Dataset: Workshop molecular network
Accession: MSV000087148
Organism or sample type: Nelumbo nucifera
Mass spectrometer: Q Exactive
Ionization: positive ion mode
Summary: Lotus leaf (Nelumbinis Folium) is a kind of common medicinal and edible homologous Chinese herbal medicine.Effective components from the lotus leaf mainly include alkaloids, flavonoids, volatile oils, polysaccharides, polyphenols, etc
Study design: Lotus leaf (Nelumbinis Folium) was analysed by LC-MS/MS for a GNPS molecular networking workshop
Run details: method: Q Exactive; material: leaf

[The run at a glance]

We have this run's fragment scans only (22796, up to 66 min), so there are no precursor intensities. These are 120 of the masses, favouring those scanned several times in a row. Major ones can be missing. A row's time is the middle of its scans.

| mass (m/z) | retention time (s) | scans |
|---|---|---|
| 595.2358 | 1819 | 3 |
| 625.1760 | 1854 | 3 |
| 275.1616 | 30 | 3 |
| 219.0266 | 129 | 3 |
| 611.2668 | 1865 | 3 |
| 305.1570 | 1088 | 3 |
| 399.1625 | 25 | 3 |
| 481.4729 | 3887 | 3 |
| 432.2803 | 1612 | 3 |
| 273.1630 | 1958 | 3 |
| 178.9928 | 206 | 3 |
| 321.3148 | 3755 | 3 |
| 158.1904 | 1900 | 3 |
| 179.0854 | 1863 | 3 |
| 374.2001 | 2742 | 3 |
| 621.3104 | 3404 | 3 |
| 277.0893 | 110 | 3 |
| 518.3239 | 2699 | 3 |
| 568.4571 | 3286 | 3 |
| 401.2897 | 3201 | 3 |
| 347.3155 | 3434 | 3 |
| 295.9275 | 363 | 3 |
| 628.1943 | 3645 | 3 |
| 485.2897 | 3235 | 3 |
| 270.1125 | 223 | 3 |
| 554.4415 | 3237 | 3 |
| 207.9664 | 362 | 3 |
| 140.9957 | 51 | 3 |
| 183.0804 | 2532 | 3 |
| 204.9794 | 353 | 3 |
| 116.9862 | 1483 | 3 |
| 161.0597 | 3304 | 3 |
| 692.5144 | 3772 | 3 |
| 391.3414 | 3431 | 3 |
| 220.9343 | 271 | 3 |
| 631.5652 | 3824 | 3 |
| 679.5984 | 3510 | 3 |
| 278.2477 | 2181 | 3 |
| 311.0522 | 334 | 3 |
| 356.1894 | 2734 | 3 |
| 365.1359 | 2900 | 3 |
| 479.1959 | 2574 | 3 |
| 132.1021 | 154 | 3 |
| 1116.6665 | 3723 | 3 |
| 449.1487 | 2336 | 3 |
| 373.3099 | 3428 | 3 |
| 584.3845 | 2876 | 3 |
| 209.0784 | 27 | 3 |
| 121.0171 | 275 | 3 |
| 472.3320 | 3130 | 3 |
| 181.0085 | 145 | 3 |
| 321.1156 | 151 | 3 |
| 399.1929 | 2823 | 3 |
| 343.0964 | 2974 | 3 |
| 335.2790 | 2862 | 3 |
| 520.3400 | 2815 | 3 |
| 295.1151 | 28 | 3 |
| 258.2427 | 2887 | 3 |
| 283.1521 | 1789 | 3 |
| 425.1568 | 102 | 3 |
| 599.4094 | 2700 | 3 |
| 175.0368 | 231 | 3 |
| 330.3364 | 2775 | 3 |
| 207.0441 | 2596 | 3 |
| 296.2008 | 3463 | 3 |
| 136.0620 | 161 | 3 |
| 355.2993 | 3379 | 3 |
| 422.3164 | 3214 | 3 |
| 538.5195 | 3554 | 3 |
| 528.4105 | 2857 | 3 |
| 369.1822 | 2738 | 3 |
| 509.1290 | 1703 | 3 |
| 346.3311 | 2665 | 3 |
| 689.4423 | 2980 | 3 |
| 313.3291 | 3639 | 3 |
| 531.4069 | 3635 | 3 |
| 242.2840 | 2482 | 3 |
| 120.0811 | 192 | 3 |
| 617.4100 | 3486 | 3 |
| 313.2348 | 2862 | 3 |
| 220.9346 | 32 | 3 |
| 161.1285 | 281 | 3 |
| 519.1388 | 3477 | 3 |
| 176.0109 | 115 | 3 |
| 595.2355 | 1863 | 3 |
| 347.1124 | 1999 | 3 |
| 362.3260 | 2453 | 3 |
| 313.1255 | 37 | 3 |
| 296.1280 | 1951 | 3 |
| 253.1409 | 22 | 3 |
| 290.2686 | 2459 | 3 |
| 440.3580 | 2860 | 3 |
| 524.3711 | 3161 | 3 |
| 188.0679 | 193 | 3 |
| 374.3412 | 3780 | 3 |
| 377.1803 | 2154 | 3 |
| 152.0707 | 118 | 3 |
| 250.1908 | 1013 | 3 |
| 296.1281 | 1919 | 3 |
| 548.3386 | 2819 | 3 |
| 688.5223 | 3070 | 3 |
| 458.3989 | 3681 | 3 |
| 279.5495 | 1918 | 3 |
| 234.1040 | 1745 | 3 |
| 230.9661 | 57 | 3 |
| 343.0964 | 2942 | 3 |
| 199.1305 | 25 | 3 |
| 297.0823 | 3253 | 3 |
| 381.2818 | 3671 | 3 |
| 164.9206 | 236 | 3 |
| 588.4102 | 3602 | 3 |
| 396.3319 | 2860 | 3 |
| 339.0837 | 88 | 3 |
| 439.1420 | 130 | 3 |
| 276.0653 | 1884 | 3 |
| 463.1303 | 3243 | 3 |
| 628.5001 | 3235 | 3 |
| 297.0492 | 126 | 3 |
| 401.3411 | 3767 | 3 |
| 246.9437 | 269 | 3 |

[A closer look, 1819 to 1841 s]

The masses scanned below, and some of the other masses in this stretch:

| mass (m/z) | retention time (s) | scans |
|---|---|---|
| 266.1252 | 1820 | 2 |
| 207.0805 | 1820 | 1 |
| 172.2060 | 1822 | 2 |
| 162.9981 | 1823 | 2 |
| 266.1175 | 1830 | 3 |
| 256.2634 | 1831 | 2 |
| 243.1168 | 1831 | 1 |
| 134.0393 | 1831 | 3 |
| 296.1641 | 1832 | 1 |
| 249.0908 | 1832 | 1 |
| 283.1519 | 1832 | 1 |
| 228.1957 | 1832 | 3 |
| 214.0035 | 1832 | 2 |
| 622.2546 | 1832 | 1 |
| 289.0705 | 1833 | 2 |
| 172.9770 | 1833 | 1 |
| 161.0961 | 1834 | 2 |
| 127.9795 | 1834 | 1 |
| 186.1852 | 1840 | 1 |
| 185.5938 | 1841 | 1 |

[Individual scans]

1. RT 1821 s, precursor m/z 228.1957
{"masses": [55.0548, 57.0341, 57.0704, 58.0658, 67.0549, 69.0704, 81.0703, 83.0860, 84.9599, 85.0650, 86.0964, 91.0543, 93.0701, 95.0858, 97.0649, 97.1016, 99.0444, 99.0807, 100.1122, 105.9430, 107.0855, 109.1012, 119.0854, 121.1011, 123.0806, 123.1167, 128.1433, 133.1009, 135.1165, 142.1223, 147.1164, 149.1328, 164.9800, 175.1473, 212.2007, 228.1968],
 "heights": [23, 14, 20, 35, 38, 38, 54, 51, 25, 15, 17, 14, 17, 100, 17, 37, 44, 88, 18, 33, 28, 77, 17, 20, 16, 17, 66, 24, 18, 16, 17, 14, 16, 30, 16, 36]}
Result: The ion is C13H26NO2+.

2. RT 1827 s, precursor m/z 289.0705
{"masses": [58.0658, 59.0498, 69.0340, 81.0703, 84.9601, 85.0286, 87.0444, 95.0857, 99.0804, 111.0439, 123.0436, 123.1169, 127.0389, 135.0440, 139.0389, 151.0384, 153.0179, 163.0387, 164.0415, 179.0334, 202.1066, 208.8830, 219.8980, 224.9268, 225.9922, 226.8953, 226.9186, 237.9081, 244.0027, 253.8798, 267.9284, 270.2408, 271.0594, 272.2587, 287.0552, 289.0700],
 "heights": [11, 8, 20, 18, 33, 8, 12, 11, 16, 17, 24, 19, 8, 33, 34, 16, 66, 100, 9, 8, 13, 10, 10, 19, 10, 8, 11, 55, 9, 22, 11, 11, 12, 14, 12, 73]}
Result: The ion is C15H13O6+.
Ranked candidates for C15H12O6 [M+H]+:
- Eriodictyol, O=C1CC(c2ccc(O)c(O)c2)Oc2cc(O)cc(O)c21 (0.10)
- Okanin, O=C(C=Cc1ccc(O)c(O)c1)c1ccc(O)c(O)c1O (0.06)
- Isookanin, O=C1CC(c2ccc(O)c(O)c2)Oc2c1ccc(O)c2O (0.05)
- none of these (0.79)

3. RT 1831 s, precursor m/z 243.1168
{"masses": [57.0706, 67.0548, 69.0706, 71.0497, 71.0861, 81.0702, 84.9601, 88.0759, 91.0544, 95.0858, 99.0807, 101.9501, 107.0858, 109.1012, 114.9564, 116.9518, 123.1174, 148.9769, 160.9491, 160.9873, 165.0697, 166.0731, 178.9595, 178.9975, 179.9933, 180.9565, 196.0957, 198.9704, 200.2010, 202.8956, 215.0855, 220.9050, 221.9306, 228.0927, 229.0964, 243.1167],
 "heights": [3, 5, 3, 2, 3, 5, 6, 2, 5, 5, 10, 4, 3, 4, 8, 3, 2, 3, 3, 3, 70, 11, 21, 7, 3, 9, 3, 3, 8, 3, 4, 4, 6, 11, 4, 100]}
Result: The ion is C19H15+.

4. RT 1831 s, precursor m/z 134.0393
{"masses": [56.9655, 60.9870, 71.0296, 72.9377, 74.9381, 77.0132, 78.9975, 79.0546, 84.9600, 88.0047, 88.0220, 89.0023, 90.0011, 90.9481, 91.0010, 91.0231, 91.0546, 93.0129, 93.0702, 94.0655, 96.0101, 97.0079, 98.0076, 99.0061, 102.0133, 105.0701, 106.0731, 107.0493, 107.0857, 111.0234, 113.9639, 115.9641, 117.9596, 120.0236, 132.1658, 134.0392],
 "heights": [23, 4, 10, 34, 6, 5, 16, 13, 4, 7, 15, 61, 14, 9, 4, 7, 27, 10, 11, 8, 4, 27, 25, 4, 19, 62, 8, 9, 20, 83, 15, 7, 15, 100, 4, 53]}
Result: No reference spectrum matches. Formula: undetermined. Neutral losses: CH4O to 102.0133.

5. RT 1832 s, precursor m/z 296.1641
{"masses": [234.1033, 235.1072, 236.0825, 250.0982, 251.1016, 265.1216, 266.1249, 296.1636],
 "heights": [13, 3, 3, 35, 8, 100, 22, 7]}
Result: The ion is C19H22NO2+.

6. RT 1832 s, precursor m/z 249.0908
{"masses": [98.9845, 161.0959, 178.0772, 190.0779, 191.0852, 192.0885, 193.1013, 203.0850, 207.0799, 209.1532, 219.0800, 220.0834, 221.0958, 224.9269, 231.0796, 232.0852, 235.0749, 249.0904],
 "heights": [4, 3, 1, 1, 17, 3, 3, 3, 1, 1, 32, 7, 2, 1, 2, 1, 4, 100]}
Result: The ion is C17H13O2+.

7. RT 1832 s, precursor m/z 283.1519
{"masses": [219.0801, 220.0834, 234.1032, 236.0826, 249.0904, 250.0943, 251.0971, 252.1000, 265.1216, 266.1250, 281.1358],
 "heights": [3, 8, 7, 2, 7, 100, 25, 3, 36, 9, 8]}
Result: Probably not a sample metabolite as such: calcium adduct ion, CaC13H27N2S+.

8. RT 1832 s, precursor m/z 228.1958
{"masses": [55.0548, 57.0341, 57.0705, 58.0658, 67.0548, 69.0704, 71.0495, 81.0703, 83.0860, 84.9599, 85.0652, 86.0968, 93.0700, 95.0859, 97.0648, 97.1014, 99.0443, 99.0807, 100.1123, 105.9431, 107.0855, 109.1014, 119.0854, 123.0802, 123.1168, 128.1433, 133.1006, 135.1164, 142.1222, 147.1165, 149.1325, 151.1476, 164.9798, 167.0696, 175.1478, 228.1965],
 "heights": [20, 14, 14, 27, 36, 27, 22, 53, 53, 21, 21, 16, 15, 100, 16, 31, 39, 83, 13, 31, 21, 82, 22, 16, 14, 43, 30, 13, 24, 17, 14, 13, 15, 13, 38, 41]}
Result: The ion is C13H26NO2+.

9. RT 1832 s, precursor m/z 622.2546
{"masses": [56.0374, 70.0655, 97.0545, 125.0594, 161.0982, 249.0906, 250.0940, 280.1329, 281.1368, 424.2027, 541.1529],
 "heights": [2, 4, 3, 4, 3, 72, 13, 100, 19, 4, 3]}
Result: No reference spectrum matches. Tentative formulas, best first: C31H39F3N3O5S+ 0.35.

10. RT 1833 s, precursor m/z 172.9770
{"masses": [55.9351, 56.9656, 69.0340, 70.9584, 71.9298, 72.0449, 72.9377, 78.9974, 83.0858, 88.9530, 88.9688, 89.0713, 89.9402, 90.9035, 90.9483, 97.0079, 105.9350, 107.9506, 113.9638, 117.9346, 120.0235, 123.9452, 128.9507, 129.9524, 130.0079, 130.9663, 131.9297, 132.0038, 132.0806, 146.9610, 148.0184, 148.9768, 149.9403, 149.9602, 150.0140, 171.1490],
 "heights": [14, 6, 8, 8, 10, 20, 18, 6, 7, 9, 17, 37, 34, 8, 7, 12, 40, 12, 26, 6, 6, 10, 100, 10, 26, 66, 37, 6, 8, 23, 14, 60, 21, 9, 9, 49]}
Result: Reads as inorganic or metal-containing ion.

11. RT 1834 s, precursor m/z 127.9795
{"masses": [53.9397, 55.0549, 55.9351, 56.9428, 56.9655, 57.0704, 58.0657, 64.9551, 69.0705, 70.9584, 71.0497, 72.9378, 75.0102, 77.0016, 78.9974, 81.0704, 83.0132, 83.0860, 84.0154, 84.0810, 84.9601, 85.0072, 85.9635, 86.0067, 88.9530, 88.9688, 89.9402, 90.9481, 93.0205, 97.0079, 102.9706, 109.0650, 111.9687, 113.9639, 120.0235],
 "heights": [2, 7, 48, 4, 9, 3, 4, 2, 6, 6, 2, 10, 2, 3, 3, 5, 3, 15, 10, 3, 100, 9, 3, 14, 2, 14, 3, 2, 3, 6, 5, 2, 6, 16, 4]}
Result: Reads as inorganic or metal-containing ion.

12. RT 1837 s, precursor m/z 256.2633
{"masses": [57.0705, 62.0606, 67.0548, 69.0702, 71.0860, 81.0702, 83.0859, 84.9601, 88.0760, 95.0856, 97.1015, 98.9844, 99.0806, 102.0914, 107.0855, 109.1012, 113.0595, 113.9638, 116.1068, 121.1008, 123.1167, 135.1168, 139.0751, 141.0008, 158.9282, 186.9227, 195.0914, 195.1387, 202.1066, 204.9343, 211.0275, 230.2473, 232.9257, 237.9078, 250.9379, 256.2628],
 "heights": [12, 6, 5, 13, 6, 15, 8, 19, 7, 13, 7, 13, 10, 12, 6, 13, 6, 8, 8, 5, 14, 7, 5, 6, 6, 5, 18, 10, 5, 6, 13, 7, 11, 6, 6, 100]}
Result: The ion is C16H34NO+.

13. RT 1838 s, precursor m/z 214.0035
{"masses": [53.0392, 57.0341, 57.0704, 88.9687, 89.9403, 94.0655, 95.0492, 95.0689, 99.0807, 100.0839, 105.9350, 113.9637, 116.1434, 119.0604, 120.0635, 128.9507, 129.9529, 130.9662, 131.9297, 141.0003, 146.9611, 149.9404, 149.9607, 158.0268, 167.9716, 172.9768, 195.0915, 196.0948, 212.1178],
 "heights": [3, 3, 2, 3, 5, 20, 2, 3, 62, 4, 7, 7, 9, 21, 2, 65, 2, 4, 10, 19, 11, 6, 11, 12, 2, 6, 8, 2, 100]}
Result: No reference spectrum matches. Formula: undetermined.

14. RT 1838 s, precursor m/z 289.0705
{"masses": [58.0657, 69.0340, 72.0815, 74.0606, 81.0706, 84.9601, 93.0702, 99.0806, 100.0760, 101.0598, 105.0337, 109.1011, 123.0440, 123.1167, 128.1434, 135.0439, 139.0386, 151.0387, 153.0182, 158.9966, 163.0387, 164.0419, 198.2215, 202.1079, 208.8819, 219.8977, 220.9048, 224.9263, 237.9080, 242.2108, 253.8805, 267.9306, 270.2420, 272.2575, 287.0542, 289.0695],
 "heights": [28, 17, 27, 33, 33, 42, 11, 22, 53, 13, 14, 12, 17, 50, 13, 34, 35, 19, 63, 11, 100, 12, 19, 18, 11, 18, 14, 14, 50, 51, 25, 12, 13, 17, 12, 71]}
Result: The ion is C15H13O6+.

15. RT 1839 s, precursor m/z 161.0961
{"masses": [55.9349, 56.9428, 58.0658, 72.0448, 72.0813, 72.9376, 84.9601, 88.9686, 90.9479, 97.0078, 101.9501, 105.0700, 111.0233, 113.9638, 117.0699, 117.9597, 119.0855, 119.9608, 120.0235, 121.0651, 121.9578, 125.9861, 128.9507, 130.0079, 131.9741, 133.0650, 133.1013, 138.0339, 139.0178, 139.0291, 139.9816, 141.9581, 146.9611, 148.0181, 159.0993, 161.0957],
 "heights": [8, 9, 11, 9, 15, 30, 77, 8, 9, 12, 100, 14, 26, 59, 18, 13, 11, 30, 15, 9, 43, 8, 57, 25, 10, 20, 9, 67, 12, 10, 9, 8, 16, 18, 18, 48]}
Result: The ion is C11H13O+. May be an in-source fragment. Much of the strong signal is not assigned to this ion.

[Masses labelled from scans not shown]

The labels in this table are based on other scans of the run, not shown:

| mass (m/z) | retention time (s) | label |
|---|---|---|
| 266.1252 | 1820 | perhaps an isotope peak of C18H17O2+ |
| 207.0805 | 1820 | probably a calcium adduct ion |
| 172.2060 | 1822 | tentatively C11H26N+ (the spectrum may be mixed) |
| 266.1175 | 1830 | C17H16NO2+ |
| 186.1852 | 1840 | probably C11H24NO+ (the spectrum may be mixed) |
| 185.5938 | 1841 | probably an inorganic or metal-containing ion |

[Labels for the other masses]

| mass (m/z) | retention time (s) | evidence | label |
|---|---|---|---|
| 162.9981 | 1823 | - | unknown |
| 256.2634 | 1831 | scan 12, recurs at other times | C16H34NO+ (perhaps background, or a peak's tail) |
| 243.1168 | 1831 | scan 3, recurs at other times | C19H15+ (perhaps background, or a peak's tail) |
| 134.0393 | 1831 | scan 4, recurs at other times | unknown (perhaps background, or a peak's tail) |
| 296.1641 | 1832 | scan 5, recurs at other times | probably C19H22NO2+ (perhaps background, or a peak's tail) |
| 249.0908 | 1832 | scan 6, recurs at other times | C17H13O2+ (perhaps background, or a peak's tail) |
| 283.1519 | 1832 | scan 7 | probably a calcium adduct ion |
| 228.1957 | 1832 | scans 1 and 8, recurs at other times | C13H26NO2+ (perhaps background, or a peak's tail) |
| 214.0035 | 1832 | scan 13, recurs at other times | unknown (perhaps background, or a peak's tail) |
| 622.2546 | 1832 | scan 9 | unknown |
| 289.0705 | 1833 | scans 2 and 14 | C15H13O6+ |
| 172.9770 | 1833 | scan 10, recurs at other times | probably an inorganic or metal-containing ion (perhaps background, or a peak's tail) |
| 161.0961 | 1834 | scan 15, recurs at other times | probably C11H13O+ (the spectrum may be mixed) (perhaps background, or a peak's tail) |
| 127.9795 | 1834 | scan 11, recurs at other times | probably an inorganic or metal-containing ion (perhaps background, or a peak's tail) |